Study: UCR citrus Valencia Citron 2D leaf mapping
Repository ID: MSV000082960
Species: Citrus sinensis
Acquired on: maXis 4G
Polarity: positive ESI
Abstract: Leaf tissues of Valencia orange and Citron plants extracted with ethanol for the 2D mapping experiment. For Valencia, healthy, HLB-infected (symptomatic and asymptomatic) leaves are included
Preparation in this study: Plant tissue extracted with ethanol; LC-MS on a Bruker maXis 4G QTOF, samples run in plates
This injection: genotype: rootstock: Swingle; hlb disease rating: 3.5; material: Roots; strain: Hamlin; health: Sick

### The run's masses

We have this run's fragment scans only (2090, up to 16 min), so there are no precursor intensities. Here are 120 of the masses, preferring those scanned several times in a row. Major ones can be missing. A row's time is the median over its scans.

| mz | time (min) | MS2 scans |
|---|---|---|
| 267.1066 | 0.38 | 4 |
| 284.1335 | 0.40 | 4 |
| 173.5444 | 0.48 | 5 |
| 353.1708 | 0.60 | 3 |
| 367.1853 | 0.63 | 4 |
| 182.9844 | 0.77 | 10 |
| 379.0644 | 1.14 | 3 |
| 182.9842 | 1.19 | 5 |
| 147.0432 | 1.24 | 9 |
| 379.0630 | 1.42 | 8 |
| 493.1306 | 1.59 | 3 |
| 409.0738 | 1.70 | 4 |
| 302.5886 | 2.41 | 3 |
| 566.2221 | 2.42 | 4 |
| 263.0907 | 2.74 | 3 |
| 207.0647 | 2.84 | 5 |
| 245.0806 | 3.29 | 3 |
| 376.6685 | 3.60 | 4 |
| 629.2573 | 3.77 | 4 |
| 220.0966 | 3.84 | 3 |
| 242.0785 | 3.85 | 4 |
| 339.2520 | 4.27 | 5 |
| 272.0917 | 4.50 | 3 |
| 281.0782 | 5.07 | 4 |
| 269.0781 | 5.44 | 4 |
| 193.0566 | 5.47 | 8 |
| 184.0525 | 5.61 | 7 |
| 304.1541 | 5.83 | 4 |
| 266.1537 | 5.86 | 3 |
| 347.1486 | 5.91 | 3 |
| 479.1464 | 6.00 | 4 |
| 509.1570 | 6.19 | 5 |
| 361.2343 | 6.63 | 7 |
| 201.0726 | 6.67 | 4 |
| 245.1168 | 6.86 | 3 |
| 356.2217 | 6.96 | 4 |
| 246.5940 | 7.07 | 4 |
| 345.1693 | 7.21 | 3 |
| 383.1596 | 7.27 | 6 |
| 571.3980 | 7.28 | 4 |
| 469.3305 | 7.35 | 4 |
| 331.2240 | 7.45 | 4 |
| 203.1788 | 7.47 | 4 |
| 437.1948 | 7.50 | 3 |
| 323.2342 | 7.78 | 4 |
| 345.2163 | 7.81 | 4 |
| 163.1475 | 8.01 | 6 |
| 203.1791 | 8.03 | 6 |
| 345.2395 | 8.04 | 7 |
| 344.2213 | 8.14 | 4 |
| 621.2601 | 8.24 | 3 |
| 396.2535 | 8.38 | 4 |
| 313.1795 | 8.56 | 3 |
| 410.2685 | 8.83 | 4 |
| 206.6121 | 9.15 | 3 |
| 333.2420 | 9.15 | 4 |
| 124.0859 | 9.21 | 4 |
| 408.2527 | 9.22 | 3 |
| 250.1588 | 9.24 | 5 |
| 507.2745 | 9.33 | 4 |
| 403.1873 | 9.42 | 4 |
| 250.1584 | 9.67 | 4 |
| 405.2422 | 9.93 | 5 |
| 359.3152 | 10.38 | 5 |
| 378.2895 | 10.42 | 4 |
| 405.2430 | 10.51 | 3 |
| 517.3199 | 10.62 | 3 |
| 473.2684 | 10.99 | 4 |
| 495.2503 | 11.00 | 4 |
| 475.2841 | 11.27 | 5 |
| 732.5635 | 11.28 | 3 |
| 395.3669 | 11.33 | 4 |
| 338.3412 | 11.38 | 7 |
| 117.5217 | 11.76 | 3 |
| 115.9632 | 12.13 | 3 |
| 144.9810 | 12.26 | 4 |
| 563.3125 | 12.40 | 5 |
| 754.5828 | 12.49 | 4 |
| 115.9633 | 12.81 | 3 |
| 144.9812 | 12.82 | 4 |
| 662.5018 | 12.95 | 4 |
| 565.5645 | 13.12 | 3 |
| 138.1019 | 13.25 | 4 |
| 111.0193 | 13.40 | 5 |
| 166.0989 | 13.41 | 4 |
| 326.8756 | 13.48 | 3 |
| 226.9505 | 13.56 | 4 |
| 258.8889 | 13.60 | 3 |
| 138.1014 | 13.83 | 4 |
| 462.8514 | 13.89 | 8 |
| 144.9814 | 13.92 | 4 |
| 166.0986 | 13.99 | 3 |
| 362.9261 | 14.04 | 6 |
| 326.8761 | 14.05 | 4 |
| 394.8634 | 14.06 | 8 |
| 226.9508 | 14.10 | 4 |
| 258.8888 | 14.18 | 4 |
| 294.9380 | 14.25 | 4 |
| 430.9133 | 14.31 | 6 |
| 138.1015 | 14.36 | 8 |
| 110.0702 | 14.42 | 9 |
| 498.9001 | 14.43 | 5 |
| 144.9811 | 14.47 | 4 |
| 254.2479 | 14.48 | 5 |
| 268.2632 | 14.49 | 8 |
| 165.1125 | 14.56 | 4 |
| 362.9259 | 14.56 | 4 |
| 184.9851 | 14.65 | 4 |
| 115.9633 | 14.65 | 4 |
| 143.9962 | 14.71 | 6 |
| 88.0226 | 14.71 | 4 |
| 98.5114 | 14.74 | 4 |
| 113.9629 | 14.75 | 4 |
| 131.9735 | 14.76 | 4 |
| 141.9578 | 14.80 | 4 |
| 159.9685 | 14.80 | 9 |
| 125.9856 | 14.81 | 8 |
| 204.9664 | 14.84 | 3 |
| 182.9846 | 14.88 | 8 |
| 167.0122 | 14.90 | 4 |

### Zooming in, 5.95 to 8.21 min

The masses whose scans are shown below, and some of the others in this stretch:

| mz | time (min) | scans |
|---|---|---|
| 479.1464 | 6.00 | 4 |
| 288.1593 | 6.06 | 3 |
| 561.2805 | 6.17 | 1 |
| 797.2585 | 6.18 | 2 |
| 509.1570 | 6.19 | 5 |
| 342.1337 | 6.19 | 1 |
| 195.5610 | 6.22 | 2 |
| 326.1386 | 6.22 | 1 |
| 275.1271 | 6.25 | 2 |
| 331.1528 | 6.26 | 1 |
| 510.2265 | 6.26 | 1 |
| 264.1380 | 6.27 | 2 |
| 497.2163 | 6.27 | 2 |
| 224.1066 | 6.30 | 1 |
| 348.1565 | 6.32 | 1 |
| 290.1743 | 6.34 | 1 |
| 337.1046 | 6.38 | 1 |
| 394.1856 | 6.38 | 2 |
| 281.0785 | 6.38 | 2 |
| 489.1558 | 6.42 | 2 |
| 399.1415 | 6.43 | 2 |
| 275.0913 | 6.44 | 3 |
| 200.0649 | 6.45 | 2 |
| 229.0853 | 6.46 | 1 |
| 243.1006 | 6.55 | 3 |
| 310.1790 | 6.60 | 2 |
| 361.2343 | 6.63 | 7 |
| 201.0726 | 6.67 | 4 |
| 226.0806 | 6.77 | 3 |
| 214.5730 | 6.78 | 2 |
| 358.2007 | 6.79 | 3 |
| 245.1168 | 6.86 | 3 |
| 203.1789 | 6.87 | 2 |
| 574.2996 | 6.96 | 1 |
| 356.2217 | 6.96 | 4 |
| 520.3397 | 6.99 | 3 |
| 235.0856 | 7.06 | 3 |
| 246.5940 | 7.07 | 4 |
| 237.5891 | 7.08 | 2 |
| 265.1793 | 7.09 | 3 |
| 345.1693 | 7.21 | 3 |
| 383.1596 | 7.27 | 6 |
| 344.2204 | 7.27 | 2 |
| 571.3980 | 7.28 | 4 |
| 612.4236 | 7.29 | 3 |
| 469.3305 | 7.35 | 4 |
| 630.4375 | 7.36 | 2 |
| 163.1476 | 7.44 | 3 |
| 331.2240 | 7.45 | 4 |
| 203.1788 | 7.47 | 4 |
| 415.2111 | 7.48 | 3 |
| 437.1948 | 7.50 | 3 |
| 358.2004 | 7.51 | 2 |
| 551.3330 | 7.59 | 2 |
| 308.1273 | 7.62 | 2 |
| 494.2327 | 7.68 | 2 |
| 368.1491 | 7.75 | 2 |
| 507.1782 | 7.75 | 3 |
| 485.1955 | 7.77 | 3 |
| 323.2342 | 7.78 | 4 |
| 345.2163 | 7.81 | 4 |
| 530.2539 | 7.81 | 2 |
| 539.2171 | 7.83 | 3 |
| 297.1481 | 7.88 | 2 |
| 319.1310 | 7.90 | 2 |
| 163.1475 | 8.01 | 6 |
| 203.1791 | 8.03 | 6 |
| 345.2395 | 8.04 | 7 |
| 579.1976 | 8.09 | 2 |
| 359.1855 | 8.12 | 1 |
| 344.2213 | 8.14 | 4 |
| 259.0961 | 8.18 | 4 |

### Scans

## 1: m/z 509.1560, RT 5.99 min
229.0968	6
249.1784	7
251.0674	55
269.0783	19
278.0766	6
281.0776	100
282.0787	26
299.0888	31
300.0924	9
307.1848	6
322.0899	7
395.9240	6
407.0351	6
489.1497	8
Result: Ion C29H26NaO7+, likely [M+Na]+ of C29H26O7; structure open. A better scan would help confirm this. (p = 0.86)

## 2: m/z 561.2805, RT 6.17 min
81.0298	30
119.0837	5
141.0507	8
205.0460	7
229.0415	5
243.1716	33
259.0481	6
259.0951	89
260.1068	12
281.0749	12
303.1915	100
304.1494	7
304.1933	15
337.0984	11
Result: Ion formula probably C32H42NaO7+. (p = 0.53).
Assigned peaks:
- m/z 81.0298 C3H6NaO+
- m/z 141.0507 C5H10NaO3+
- m/z 205.0460 C9H10NaO4+
- m/z 281.0749 C15H14NaO4+

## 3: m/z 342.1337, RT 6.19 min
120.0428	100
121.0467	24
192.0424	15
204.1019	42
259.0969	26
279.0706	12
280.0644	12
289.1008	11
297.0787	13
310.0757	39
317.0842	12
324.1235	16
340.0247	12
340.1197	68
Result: Ion formula probably C19H20NO5+.

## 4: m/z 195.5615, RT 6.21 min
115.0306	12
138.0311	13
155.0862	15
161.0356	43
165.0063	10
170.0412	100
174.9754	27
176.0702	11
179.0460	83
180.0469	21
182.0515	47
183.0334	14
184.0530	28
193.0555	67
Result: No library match. No formula scored well.

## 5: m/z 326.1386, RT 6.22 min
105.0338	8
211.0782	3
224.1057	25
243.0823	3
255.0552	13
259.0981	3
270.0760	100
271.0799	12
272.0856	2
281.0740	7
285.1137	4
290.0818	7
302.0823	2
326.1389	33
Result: Ion formula probably C19H20NO4+. A better scan would help confirm this. (p = 0.80).
Ranked candidates for C19H19NO4 [M+H]+:
- Junosine, CC(C)=CCc1c(O)cc2c(c1O)c(=O)c1cccc(O)c1n2C: 0.10
- Glycocitrine-I, CC(C)=CCc1c(O)cc(O)c2c(=O)c3cccc(O)c3n(C)c12: 0.06
- Buxifoliadine C, COc1cc2[nH]c3c(O)cccc3c(=O)c2c(O)c1CC=C(C)C: 0.06
- other: 0.78
Assigned peaks:
- m/z 105.0338 C7H5O+
- m/z 224.1057 C15H14NO+ (loss of C4H6O3)
- m/z 270.0760 C15H12NO4+ (loss of C4H8)
- m/z 326.1389 precursor

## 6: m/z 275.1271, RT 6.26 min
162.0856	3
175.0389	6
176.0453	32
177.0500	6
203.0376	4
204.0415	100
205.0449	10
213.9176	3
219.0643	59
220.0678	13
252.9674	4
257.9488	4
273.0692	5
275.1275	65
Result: [M+H]+ of C16H18O4; a weak lead is O-Methylcedrelopsin, COc1cc2ccc(=O)oc2c(CC=C(C)C)c1OC or something close to it. (p = 0.56). Likely class: Coumarins and derivatives.
Assigned peaks:
- m/z 175.0389 C10H7O3+ (loss of C6H12O)
- m/z 219.0643 C12H11O4+ (loss of C4H8)
- m/z 275.1275 precursor

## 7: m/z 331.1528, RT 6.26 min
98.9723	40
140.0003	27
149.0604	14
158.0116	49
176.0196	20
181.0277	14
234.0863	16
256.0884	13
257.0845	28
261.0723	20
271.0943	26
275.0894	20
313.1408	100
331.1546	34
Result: Ion formula probably C19H23O5+. (p = 0.54).
Ranked candidates for C19H22O5 [M+H]+:
- COc1cc2c(c3oc(=O)c4c(c13)CCCC4)C(O)CC(C)(C)O2: 0.14
- other: 0.86
Assigned peaks:
- m/z 149.0604 C9H9O2+ (loss of C10H14O3)
- m/z 261.0723 C14H13O5+ (loss of C5H10)
- m/z 271.0943 C16H15O4+ (loss of C3H8O)
- m/z 275.0894 C15H15O5+ (loss of C4H8)
- m/z 313.1408 C19H21O4+ (loss of H2O)

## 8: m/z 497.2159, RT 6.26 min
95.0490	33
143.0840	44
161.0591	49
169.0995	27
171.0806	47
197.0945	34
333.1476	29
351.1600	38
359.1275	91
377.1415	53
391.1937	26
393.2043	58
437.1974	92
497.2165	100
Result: Ion formula probably C28H33O8+. (p = 0.87).
Assigned peaks:
- m/z 95.0490 C6H7O+
- m/z 143.0840 C11H11+
- m/z 161.0591 C10H9O2+
- m/z 169.0995 C13H13+
- m/z 171.0806 C12H11O+
- m/z 197.0945 C14H13O+
- m/z 333.1476 C22H21O3+ (loss of C6H12O5)
- m/z 351.1600 C22H23O4+ (loss of C6H10O4)
- m/z 393.2043 C25H29O4+ (loss of C3H4O4)
- m/z 437.1974 C26H29O6+ (loss of C2H4O2)
- m/z 497.2165 precursor

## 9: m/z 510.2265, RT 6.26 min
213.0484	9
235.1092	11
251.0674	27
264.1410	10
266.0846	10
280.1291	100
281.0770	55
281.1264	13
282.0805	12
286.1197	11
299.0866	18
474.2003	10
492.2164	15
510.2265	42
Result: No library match. Candidate ion formulas, none certain: C24H36N3O7S+ 0.13. Neutral losses: H2O to 492.2164, 2 H2O to 474.2003.

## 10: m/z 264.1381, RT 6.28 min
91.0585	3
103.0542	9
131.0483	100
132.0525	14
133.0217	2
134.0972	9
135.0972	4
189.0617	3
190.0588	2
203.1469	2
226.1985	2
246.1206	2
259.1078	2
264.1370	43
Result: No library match. Candidate ion formulas, none certain: C18H18NO+ 0.66. If C18H18NO+: assigned ions: 134.0972 C9H12N+, 131.0483 C9H7O+, 103.0542 C8H7+.

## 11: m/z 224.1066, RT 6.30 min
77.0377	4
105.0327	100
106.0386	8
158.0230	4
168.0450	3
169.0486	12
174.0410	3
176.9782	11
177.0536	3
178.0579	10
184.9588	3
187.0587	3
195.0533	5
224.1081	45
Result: Ion formula probably C15H14NO+. (p = 0.80).
Assigned peaks:
- m/z 105.0327 C7H5O+ (loss of C8H9N)
- m/z 224.1081 precursor

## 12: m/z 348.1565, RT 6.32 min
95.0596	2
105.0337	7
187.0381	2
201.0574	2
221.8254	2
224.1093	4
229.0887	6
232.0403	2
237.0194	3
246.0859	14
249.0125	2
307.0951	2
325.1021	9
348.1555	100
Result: The ion is C20H23NNaO3+. A better scan would help confirm this.

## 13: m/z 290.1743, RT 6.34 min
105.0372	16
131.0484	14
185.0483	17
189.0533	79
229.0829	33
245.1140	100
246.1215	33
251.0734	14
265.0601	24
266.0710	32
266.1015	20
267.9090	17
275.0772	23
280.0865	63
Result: The ion is C17H24NO3+. A better scan would help confirm this. Much of the strong signal is not assigned to this ion.

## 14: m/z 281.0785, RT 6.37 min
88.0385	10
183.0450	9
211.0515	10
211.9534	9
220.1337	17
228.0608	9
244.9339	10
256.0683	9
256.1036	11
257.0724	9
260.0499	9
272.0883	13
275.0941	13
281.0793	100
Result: The ion is C15H14NaO4+. Another ion of the same compound would help confirm this.

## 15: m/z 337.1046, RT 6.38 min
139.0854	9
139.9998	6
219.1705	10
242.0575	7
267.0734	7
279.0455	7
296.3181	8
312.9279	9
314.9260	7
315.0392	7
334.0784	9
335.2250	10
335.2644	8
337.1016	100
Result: Ion formula probably C18H18NaO5+. Another ion of the same compound would help confirm this.

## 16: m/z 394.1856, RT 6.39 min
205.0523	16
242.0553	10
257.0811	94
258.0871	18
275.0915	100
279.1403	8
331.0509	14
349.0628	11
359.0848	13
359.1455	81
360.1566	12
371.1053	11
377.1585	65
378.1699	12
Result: Ion C20H28NO7+, likely [M+NH4]+ of C20H24O7; structure open. (p = 0.92). Likely class: Coumarins and derivatives.
Ranked candidates for C20H24O7 [M+NH4]+:
- Grandmarin isovalerate, COc1cc2c(c3oc(=O)ccc13)C(O)C(OC(=O)CC(C)C)C(C)(C)O2: 0.06
- COc1ccc2ccc(=O)oc2c1C1OC1C(C)(O)COC(=O)CC(C)C: 0.04
- other: 0.90
Assigned peaks:
- m/z 275.0915 C15H15O5+ (loss of C5H13NO2)
- m/z 279.1403 C12H23O7+ (loss of C8H5N)
- m/z 359.1455 C20H23O6+ (loss of H2O + NH3)
- m/z 377.1585 C20H25O7+ (loss of NH3)

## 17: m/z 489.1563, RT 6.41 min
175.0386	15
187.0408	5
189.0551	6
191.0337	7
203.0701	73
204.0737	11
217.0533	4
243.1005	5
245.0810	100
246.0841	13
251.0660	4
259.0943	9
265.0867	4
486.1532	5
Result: The ion is C28H25O8+. (p = 0.97). Likely class: Coumarins and derivatives.
Assigned peaks:
- m/z 175.0386 C10H7O3+
- m/z 189.0551 C11H9O3+
- m/z 191.0337 C10H7O4+
- m/z 203.0701 C12H11O3+
- m/z 243.1005 C15H15O3+
- m/z 245.0810 C14H13O4+
- m/z 259.0943 C15H15O4+
- m/z 265.0867 C17H13O3+

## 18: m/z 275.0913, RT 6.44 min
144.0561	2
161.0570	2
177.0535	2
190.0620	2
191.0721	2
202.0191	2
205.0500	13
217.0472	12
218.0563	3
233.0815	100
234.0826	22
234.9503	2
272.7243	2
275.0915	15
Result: The ion is C15H15O5+. (p = 1.00).
Assigned peaks:
- m/z 205.0500 C11H9O4+ (loss of C4H6O)
- m/z 217.0472 C12H9O4+ (loss of C3H6O)
- m/z 233.0815 C13H13O4+ (loss of C2H2O)
- m/z 275.0915 precursor

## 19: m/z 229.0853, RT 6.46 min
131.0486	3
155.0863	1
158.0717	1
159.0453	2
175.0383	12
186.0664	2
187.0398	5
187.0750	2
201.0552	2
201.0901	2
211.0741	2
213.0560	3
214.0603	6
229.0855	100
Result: The ion is C14H13O3+. May be an in-source fragment. (p = 1.00).
Assigned peaks:
- m/z 131.0486 C9H7O+ (loss of C5H6O2)
- m/z 155.0863 C12H11+ (loss of C2H2O3)
- m/z 175.0383 C10H7O3+ (loss of C4H6)
- m/z 187.0398 C11H7O3+ (loss of C3H6)
- m/z 187.0750 C12H11O2+ (loss of C2H2O)
- m/z 201.0552 C12H9O3+ (loss of C2H4)
- m/z 201.0901 C13H13O2+ (loss of CO)
- m/z 211.0741 C14H11O2+ (loss of H2O)
- m/z 229.0855 precursor

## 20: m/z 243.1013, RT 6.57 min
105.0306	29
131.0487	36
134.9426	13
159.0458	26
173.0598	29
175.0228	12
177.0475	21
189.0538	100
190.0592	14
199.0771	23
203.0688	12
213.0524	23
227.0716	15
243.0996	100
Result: The ion is C15H15O3+. (p = 0.94). Likely class: Coumarins and derivatives. May be an in-source fragment.
Assigned peaks:
- m/z 131.0487 C9H7O+ (loss of C6H8O2)
- m/z 173.0598 C11H9O2+ (loss of C4H6O)
- m/z 189.0538 C11H9O3+ (loss of C4H6)
- m/z 203.0688 C12H11O3+ (loss of C3H4)
- m/z 213.0524 C13H9O3+ (loss of C2H6)
- m/z 243.0996 precursor

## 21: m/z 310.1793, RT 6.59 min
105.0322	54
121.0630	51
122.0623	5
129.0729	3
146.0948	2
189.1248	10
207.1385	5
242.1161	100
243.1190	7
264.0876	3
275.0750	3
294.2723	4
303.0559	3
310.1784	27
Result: The ion is C20H24NO2+. (p = 1.00). Likely class: Benzene and substituted derivatives.
Assigned peaks:
- m/z 105.0322 C7H5O+
- m/z 121.0630 C8H9O+ (loss of C12H15NO)
- m/z 207.1385 C13H19O2+ (loss of C7H5N)
- m/z 242.1161 C15H16NO2+ (loss of C5H8)
- m/z 310.1784 precursor

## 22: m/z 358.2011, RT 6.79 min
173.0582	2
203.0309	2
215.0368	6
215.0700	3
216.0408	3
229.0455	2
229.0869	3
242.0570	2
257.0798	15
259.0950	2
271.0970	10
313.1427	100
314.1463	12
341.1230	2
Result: The ion is C21H28NO4+. (p = 0.96).
Assigned peaks:
- m/z 257.0798 C15H13O4+ (loss of C6H15N)
- m/z 271.0970 C16H15O4+ (loss of C5H13N)
- m/z 313.1427 C19H21O4+ (loss of C2H7N)

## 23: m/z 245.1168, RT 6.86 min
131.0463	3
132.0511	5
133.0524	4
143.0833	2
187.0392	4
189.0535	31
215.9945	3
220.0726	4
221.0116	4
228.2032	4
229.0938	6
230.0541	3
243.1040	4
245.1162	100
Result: Osthole, COc1ccc2ccc(=O)oc2c1CC=C(C)C or a close isomer (C15H16O3, [M+H]+). (p = 0.95). Likely class: Coumarins and derivatives.
Ranked candidates for C15H16O3 [M+H]+:
- Osthole, COc1ccc2ccc(=O)oc2c1CC=C(C)C: 0.44
- other: 0.56
Assigned peaks:
- m/z 187.0392 C11H7O3+ (loss of C4H10)
- m/z 189.0535 C11H9O3+ (loss of C4H8)
- m/z 245.1162 precursor

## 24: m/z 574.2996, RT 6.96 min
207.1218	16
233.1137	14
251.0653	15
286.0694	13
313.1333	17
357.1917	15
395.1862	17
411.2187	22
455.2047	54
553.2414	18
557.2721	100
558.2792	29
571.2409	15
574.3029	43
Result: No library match. No formula scored well. Neutral losses: NH3 to 557.2721.

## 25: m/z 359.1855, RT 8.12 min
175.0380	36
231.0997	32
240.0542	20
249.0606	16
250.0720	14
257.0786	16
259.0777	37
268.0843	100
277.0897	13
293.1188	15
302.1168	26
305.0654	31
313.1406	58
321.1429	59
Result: Ion formula probably C21H27O5+. A better scan would help confirm this. Much of the strong signal is not assigned to this ion.

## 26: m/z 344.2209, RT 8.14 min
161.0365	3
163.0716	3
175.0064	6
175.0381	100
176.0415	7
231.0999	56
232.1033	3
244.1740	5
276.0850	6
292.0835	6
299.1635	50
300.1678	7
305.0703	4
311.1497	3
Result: The ion is C21H30NO3+. A better scan would help confirm this. (p = 0.92).
Assigned peaks:
- m/z 175.0381 C10H7O3+ (loss of C11H23N)
- m/z 231.0999 C14H15O3+ (loss of C7H15N)
- m/z 299.1635 C19H23O3+ (loss of C2H7N)

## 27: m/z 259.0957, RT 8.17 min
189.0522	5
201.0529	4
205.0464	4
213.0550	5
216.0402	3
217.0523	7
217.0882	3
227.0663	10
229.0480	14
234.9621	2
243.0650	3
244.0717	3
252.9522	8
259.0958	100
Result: Ion C15H15O4+, likely [M+H]+ of C15H14O4; structure open. (p = 0.85).
Ranked candidates for C15H14O4 [M+H]+:
- Xanthoxyletin, COc1c2c(cc3oc(=O)ccc13)OC(C)(C)C=C2: 0.24
- 5-Methoxyseselin, COc1cc2c(c3oc(=O)ccc13)C=CC(C)(C)O2: 0.07
- other: 0.69
Assigned peaks:
- m/z 189.0522 C11H9O3+ (loss of C4H6O)
- m/z 201.0529 C12H9O3+ (loss of C3H6O)
- m/z 213.0550 C13H9O3+ (loss of C2H6O)
- m/z 229.0480 C13H9O4+ (loss of C2H6)
- m/z 243.0650 C14H11O4+ (loss of CH4)
- m/z 259.0958 precursor

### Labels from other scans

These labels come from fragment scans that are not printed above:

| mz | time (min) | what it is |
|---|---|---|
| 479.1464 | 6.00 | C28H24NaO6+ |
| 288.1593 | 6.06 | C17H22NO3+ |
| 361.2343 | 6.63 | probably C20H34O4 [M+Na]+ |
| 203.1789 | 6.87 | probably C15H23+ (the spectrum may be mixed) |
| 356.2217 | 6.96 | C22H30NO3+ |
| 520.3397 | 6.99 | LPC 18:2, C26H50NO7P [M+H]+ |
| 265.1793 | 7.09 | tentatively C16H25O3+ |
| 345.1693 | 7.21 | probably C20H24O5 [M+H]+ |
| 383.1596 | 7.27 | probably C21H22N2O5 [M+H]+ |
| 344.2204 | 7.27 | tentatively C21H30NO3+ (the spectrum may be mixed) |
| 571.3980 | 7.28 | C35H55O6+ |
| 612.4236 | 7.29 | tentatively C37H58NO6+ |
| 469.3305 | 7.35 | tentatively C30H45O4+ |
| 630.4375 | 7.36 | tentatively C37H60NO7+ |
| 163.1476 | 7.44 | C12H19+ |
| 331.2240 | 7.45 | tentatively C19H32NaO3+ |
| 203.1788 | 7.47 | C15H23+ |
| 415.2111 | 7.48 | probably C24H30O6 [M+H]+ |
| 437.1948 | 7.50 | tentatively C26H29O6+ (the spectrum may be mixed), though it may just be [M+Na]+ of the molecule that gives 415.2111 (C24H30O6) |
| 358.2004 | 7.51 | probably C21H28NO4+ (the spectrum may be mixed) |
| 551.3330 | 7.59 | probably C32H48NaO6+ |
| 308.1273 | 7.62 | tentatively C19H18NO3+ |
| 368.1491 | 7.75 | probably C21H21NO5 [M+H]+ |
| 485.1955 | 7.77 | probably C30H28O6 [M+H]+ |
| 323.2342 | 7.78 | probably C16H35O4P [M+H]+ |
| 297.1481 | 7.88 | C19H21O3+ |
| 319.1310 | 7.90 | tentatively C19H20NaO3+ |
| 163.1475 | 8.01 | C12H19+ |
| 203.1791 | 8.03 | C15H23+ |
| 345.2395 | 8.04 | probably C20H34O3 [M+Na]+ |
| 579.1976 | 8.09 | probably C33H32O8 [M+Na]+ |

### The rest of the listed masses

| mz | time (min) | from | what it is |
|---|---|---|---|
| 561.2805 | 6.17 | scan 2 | tentatively C32H42NaO7+ |
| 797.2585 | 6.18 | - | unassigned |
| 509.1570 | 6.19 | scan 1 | probably C29H26O7 [M+Na]+ |
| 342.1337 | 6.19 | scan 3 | tentatively C19H20NO5+ |
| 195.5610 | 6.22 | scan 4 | unassigned |
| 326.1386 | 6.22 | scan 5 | tentatively C19H20NO4+ |
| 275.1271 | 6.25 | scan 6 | tentatively O-Methylcedrelopsin or an isomer, C16H18O4 [M+H]+ |
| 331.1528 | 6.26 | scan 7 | tentatively C19H23O5+ |
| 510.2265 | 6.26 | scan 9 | unassigned |
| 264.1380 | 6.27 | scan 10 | unassigned |
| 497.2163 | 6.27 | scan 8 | tentatively C28H33O8+ |
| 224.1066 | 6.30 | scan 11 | tentatively C15H14NO+ |
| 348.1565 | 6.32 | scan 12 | probably C20H23NNaO3+ |
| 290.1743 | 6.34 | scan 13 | probably C17H24NO3+ (the spectrum may be mixed) |
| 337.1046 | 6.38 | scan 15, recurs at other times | tentatively C18H18NaO5+ (perhaps background, or a peak's tail) |
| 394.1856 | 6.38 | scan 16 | probably C20H24O7 [M+NH4]+ |
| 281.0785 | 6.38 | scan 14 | probably C15H14NaO4+ |
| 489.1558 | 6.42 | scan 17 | C28H25O8+ |
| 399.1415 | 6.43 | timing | probably [M+Na]+ of the molecule that gives 394.1856 (C20H24O7) |
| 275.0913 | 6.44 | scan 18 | C15H15O5+ |
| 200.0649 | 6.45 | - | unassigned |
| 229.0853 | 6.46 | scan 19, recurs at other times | C14H13O3+ (perhaps background, or a peak's tail) |
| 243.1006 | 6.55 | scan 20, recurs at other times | C15H15O3+ (perhaps background, or a peak's tail) |
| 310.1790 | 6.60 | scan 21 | C20H24NO2+ |
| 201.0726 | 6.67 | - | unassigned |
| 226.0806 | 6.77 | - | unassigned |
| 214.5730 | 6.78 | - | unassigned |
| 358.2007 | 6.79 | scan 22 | C21H28NO4+ |
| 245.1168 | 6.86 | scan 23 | Osthole or an isomer, C15H16O3 [M+H]+ |
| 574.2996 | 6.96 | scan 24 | unassigned |
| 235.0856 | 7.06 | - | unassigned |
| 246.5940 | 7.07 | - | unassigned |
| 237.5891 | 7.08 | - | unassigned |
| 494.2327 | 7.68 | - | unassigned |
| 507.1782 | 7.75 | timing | probably [M+Na]+ of the molecule that gives 485.1955 (C30H28O6) |
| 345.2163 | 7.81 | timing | probably [M+Na]+ of the molecule that gives 323.2342 (C16H35O4P) |
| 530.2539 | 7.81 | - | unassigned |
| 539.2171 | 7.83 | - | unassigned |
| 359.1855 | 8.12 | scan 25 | tentatively C21H27O5+ (the spectrum may be mixed) |
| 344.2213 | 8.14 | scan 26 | probably C21H30NO3+ |
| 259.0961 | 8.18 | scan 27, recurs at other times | probably C15H14O4 [M+H]+ (perhaps background, or a peak's tail) |

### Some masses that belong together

- At 6.38 min, 2 masses probably come from one molecule, C20H24O7: 394.1856 [M+NH4]+ and 399.1415 [M+Na]+.
- At 7.77 min, 2 masses probably come from one molecule, C30H28O6: 485.1955 [M+H]+ and 507.1782 [M+Na]+.
- At 7.78 min, 2 masses probably come from one molecule, C16H35O4P: 323.2342 [M+H]+ and 345.2163 [M+Na]+.